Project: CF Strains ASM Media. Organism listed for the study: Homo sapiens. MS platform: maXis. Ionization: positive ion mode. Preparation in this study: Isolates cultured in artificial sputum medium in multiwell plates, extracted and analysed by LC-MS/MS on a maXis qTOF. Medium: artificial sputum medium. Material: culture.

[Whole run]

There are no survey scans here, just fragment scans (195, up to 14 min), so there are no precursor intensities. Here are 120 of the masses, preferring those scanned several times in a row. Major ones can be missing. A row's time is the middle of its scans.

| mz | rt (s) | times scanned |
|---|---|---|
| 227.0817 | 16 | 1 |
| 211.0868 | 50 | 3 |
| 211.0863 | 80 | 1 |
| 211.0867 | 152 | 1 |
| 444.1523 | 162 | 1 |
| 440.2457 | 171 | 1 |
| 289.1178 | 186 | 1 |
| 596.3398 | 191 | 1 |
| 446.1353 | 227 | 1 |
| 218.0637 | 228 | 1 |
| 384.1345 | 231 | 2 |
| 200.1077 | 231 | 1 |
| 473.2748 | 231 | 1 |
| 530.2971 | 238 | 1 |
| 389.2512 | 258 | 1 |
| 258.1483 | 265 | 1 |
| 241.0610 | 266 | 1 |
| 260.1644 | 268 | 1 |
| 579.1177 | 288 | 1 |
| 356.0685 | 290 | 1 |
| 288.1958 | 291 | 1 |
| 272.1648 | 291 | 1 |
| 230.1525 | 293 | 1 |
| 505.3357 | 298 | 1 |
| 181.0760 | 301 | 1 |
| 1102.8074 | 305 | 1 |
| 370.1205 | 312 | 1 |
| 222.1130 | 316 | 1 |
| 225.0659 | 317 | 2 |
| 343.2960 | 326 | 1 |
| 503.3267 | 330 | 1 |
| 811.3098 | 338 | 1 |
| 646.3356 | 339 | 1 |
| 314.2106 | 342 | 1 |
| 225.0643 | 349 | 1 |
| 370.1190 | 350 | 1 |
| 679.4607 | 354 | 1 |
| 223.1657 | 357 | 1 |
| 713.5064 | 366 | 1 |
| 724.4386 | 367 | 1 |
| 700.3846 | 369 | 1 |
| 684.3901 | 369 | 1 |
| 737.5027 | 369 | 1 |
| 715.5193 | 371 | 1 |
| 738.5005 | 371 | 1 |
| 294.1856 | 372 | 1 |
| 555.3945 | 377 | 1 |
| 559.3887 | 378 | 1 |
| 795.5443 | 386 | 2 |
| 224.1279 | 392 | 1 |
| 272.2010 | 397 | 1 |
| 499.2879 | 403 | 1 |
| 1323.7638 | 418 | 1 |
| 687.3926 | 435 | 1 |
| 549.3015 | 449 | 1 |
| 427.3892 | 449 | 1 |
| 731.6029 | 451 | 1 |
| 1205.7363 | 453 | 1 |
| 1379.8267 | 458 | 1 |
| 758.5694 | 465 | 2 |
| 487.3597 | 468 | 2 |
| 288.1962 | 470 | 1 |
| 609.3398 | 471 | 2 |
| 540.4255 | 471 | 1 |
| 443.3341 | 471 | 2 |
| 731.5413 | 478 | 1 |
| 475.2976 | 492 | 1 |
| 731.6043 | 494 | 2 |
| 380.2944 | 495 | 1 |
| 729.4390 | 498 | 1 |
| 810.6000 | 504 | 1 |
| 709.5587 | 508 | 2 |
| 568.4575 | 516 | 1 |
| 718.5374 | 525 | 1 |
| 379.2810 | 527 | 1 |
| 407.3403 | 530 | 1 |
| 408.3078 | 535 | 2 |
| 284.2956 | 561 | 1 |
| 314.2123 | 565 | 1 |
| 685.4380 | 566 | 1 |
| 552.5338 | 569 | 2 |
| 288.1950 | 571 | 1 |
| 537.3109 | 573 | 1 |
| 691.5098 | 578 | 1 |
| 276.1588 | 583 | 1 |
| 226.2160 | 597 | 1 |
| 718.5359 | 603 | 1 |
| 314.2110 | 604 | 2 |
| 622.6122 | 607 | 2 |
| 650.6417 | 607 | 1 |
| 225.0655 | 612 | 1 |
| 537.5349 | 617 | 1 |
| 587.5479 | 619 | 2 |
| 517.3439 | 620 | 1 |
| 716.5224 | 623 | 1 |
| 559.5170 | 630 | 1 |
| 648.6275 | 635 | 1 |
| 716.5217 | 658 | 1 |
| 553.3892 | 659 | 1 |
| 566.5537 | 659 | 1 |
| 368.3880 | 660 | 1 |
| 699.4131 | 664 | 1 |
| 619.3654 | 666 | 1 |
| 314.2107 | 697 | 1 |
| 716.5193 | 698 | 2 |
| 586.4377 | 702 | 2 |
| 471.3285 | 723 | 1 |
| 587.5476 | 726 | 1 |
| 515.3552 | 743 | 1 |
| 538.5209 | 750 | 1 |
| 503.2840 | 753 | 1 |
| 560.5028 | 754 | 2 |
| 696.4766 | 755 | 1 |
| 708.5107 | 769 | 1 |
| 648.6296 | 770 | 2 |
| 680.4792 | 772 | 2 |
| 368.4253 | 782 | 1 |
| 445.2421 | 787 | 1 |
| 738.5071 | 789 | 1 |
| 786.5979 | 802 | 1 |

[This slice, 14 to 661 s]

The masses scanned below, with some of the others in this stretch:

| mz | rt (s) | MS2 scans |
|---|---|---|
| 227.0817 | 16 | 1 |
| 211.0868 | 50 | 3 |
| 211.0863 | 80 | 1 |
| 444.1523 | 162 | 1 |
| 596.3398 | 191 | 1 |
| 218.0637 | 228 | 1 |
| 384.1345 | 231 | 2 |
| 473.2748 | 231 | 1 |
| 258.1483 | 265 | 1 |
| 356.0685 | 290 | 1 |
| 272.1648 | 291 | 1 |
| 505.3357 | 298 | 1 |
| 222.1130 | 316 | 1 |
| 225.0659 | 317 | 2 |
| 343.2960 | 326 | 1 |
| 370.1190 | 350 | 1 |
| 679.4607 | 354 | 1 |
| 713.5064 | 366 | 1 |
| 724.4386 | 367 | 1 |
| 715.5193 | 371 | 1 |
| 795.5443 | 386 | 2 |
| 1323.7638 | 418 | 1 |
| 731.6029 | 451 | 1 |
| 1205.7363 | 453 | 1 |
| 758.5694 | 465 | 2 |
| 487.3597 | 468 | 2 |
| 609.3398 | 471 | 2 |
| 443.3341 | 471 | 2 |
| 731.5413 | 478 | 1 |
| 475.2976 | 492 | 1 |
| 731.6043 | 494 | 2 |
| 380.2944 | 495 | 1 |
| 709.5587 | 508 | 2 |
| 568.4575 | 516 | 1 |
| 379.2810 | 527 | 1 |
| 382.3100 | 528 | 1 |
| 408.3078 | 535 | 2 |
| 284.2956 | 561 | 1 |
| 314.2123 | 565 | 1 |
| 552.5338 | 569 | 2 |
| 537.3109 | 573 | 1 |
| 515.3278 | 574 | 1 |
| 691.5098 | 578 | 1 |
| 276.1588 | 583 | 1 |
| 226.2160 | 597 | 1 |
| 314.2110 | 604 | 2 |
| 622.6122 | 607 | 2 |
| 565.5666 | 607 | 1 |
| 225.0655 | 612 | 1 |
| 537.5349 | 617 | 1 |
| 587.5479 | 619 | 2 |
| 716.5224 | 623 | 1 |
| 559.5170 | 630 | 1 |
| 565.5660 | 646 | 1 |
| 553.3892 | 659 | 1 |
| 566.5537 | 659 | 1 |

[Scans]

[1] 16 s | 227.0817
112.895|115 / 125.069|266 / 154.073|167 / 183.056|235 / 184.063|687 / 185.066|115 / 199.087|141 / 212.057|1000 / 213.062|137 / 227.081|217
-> Ion C13H11N2O2+, likely [M+H]+ of C13H10N2O2; structure open. Estimated probability 0.90.
Assigned peaks: 183.056 = C11H7N2O+ (loss of C2H4O); 199.087 = C12H11N2O+ (loss of CO); 227.081 = C13H11N2O2+ precursor
Candidates for C13H10N2O2 [M+H]+, with the chance of each: 0.06 6-Methoxyphenazin-1-ol, COc1cccc2nc3c(O)cccc3nc12; 0.04 COc1cccc2nc3ccc(O)cc3nc12 (in silico); 0.90 other

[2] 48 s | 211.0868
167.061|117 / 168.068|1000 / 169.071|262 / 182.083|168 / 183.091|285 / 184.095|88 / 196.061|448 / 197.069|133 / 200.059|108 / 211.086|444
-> Likely Pyocyanin, C[n+]1c2ccccc2nc2c([O-])cccc21 (C13H10N2O, [M+H]+). Estimated probability 0.76.
Assigned peaks: 167.061 = C11H7N2+ (loss of C2H4O); 183.091 = C12H11N2+ (loss of CO); 197.069 = C12H9N2O+ (loss of CH2); 211.086 = C13H11N2O+ precursor
Candidates for C13H10N2O [M+H]+, with the chance of each: 0.76 Pyocyanin, C[n+]1c2ccccc2nc2c([O-])cccc21; 0.24 other

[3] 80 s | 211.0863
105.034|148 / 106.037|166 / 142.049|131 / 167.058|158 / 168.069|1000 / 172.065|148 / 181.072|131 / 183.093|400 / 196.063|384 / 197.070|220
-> Ion C13H11N2O+, likely [M+H]+ of C13H10N2O; structure open. A better scan would help confirm this. Estimated probability 0.84.
Assigned peaks: 105.034 = C7H5O+; 183.093 = C12H11N2+ (loss of CO); 197.070 = C12H9N2O+ (loss of CH2)
Candidates, with the chance of each: 0.27 Pyocyanin, C[n+]1c2ccccc2nc2c([O-])cccc21 as [M+H]+; 0.08 C[n+]1c2ccccc2nc2cc(O)ccc21 as [M]+; 0.07 1-Methoxyphenazine, COc1cccc2nc3ccccc3nc12 as [M+H]+; 0.58 other

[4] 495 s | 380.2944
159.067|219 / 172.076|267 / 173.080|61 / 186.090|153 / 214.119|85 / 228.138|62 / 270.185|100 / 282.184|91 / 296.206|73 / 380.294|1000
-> Tentative composition C26H38NO+.

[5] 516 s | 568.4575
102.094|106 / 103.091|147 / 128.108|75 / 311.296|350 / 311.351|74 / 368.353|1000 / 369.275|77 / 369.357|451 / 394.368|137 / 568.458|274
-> Tentative composition C33H62NO6+. Estimated probability 0.54.
Assigned peaks: 128.108 = C7H14NO+; 311.296 = C20H39O2+; 368.353 = C23H46NO2+; 394.368 = C25H48NO2+; 568.458 = C33H62NO6+ precursor

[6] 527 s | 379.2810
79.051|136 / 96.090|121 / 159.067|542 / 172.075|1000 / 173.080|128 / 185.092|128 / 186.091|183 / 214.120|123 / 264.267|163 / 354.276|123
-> Not annotated.

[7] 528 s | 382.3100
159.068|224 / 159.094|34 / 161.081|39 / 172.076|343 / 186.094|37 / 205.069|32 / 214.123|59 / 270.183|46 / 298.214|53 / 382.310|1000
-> Ion C26H40NO+, likely [M+H]+ of C26H39NO; structure open. Estimated probability 0.74.
Assigned peaks: 172.076 = C11H10NO+; 214.123 = C14H16NO+; 270.183 = C18H24NO+; 298.214 = C20H28NO+ (loss of C6H12); 382.310 = C26H40NO+ precursor
Candidates for C26H39NO [M+H]+, with the chance of each: 0.18 2-[(E)-dodec-1-enyl]-1-pentylquinolin-4-one, CCCCCCCCCCC=Cc1cc(=O)c2ccccc2n1CCCCC; 0.13 1-propyl-2-[(E)-tetradec-1-enyl]quinolin-4-one, CCCCCCCCCCCCC=Cc1cc(=O)c2ccccc2n1CCC; 0.69 other

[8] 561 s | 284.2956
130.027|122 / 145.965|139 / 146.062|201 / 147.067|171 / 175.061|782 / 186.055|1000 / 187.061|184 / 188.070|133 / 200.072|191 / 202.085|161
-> Tentative composition C18H38NO+. Some main peaks are unassigned, so the spectrum may be mixed.

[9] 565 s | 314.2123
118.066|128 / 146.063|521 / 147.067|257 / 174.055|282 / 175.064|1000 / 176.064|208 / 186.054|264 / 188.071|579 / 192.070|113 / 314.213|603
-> Ion C20H28NO2+, likely [M+H]+ of C20H27NO2; structure open.

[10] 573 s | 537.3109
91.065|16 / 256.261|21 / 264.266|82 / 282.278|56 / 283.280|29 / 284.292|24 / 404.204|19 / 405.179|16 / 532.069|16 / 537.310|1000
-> Tentative composition C33H42N2NaO3+. This ion alone may not settle the call.

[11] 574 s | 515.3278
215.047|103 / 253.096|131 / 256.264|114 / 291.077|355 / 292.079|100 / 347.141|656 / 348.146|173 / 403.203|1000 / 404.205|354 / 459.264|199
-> Ion C31H48O4P+, likely [M+H]+ of C31H47O4P; structure open. Estimated probability 0.82.
Assigned peaks: 215.047 = C9H12O4P+; 291.077 = C15H16O4P+; 347.141 = C19H24O4P+; 403.203 = C23H32O4P+; 459.264 = C27H40O4P+ (loss of C4H8)
Candidates for C31H47O4P [M+H]+, with the chance of each: 0.06 CC(=O)CP(=O)(Oc1ccc(C(C)(C)C)cc1C(C)(C)C)Oc1ccc(C(C)(C)C)cc1C(C)(C)C (in silico); 0.06 CC(C)(C)c1cc2c(c(C(C)(C)C)c1)OP(=O)(O)Oc1c(cc(C(C)(C)C)cc1C(C)(C)C)CCC2; 0.88 other

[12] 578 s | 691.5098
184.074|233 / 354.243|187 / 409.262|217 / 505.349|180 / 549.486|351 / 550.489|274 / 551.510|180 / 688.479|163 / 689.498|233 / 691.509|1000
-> Neutral losses: C2H8NO4P to 550.489.

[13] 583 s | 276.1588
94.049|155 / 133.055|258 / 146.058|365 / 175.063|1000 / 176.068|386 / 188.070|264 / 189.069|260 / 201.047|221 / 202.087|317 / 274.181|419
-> Ion C16H22NO3+, likely [M+H]+ of C16H21NO3; structure open. Some main peaks are unassigned, so the spectrum may be mixed.

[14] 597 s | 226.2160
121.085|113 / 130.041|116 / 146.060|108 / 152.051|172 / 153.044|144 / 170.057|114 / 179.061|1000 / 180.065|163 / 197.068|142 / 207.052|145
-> Unknown.

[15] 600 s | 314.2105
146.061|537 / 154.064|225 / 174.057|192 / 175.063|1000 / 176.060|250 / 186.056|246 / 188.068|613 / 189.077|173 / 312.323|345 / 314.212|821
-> Ion C20H28NO2+, likely [M+H]+ of C20H27NO2; structure open. Estimated probability 0.77.
Assigned peaks: 146.061 = C9H8NO+; 154.064 = C11H8N+; 186.056 = C11H8NO2+; 314.212 = C20H28NO2+ precursor
Candidates for C20H27NO2 [M+H]+, with the chance of each: 0.18 1-hydroxy-2-[(Z)-undec-4-enyl]quinolin-4-one, CCCCCCC=CCCCc1cc(=O)c2ccccc2n1O; 0.03 1-methoxy-3-methyl-2-[(E)-non-2-enyl]quinolin-4-one, CCCCCCC=CCc1c(C)c(=O)c2ccccc2n1OC; 0.03 CCCCCCC=CCc1[nH]c2ccc(OC)cc2c(=O)c1C (in silico); 0.76 other

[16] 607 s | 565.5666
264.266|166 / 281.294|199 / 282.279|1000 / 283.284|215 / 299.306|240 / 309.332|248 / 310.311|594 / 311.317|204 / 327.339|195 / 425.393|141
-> [M+H]+ of C36H72N2O2; a weak lead is N-[2-(hexadecanoylamino)ethyl]octadecanamide, CCCCCCCCCCCCCCCCCC(=O)NCCNC(=O)CCCCCCCCCCCCCCC or something close to it. A better scan would help confirm this. Estimated probability 0.69.
Assigned peaks: 264.266 = C18H34N+; 281.294 = C18H37N2+; 282.279 = C18H36NO+; 299.306 = C18H39N2O+; 310.311 = C20H40NO+; 327.339 = C20H43N2O+

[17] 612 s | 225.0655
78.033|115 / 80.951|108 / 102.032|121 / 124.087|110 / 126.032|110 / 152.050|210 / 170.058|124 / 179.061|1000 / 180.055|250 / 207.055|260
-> [M+H]+ of C13H8N2O2; a weak lead is phenazine-1-carboxylic acid, O=C(O)c1cccc2nc3ccccc3nc12 or something close to it. Estimated probability 0.67.
Assigned peaks: 78.033 = C5H4N+; 152.050 = C11H6N+ (loss of C2H3NO2); 179.061 = C12H7N2+ (loss of CH2O2); 207.055 = C13H7N2O+ (loss of H2O)
Candidates for C13H8N2O2 [M+H]+, with the chance of each: 0.44 phenazine-1-carboxylic acid, O=C(O)c1cccc2nc3ccccc3nc12; 0.56 other

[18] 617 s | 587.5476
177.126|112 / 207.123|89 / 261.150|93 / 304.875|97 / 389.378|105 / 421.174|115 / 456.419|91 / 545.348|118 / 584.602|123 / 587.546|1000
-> Tentative composition C36H72N2NaO2+. This ion alone may not settle the call.

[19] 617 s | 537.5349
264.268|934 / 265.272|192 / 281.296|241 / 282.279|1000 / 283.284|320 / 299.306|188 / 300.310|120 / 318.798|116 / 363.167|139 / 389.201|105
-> Tentative composition C34H69N2O2+. Estimated probability 0.61.
Assigned peaks: 264.268 = C18H34N+; 281.296 = C18H37N2+; 282.279 = C18H36NO+; 299.306 = C18H39N2O+
Candidates for C34H68N2O2 [M+H]+, with the chance of each: 0.13 N-[2-(hexadecanoylamino)ethyl]hexadecanamide, CCCCCCCCCCCCCCCC(=O)NCCNC(=O)CCCCCCCCCCCCCCC; 0.87 other

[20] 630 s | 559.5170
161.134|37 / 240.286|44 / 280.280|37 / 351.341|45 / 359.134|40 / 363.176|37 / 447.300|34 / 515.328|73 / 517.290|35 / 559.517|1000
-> Tentative composition C34H68N2NaO2+. This ion alone may not settle the call.

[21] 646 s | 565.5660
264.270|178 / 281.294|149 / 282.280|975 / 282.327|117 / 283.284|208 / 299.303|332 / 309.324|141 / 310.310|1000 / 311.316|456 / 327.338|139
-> Likely N-[2-(hexadecanoylamino)ethyl]octadecanamide, CCCCCCCCCCCCCCCCCC(=O)NCCNC(=O)CCCCCCCCCCCCCCC or a close isomer (C36H72N2O2, [M+H]+). Estimated probability 0.74.
Assigned peaks: 264.270 = C18H34N+; 281.294 = C18H37N2+; 282.280 = C18H36NO+; 299.303 = C18H39N2O+; 310.310 = C20H40NO+; 327.338 = C20H43N2O+

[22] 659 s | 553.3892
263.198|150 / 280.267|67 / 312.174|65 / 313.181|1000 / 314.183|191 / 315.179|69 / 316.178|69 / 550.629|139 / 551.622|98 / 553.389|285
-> Tentative composition C30H58NaO5S+. A better scan would help confirm this. Estimated probability 0.69.
Assigned peaks: 263.198 = C15H28NaO2+; 553.389 = C30H58NaO5S+ precursor
Candidates for C30H58O5S [M+Na]+, with the chance of each: 0.24 Didodecyl 3,3'-sulphinylbispropionate, CCCCCCCCCCCCOC(=O)CC[S+]([O-])CCC(=O)OCCCCCCCCCCCC; 0.76 other

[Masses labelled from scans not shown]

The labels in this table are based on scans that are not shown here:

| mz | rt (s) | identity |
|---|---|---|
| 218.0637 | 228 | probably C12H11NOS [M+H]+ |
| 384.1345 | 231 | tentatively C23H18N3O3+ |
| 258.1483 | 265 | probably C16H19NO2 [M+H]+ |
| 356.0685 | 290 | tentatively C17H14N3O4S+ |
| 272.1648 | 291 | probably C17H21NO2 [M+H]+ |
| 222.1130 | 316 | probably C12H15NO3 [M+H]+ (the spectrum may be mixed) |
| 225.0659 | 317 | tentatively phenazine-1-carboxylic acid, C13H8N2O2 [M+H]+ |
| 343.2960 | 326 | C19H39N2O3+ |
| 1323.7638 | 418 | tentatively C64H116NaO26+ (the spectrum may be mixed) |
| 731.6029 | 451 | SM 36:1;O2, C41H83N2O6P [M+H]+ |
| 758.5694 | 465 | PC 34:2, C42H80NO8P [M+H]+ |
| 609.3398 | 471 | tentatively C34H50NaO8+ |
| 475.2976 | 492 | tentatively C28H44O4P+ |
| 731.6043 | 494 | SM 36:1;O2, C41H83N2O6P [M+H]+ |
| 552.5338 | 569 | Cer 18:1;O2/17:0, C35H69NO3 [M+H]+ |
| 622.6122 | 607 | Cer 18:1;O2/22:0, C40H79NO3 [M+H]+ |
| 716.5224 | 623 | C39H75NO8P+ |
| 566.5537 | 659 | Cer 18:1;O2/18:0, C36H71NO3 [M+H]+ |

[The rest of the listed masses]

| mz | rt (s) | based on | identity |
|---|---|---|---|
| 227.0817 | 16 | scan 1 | probably C13H10N2O2 [M+H]+ |
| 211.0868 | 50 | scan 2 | likely Pyocyanin, C13H10N2O [M+H]+ |
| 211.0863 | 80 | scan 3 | probably C13H10N2O [M+H]+ |
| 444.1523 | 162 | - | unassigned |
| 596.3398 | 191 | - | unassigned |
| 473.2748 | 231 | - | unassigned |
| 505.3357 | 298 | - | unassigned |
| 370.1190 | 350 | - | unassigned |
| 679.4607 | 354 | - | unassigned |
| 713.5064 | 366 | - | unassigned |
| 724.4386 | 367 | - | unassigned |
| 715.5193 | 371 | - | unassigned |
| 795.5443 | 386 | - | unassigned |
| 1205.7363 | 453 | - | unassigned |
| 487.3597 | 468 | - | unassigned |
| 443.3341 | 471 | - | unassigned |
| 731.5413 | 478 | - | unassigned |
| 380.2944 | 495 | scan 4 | tentatively C26H38NO+ |
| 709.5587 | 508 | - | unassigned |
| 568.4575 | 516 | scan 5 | tentatively C33H62NO6+ |
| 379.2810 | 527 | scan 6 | unassigned |
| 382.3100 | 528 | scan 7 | probably C26H39NO [M+H]+ |
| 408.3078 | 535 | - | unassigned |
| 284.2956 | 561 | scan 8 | tentatively C18H38NO+ (the spectrum may be mixed) |
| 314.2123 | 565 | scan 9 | probably C20H27NO2 [M+H]+ |
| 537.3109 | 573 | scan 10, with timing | tentatively C33H42N2NaO3+, though it may just be [M+Na]+ of the molecule that gives 515.3278 (C31H47O4P) |
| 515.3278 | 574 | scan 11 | probably C31H47O4P [M+H]+ |
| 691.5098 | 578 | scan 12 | unassigned |
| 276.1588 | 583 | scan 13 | probably C16H21NO3 [M+H]+ (the spectrum may be mixed) |
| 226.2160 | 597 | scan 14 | unassigned |
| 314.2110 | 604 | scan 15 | probably C20H27NO2 [M+H]+ |
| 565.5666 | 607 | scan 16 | tentatively N-[2-(hexadecanoylamino)ethyl]octadecanamide or an isomer, C36H72N2O2 [M+H]+, usually a lab contaminant |
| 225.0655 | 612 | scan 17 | tentatively phenazine-1-carboxylic acid or an isomer, C13H8N2O2 [M+H]+ |
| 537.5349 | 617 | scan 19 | tentatively C34H69N2O2+ |
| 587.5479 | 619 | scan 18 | tentatively C36H72N2NaO2+ |
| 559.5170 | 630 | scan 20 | tentatively C34H68N2NaO2+ |
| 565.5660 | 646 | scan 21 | likely N-[2-(hexadecanoylamino)ethyl]octadecanamide or an isomer, C36H72N2O2 [M+H]+, usually a lab contaminant |
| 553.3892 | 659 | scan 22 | tentatively C30H58NaO5S+ |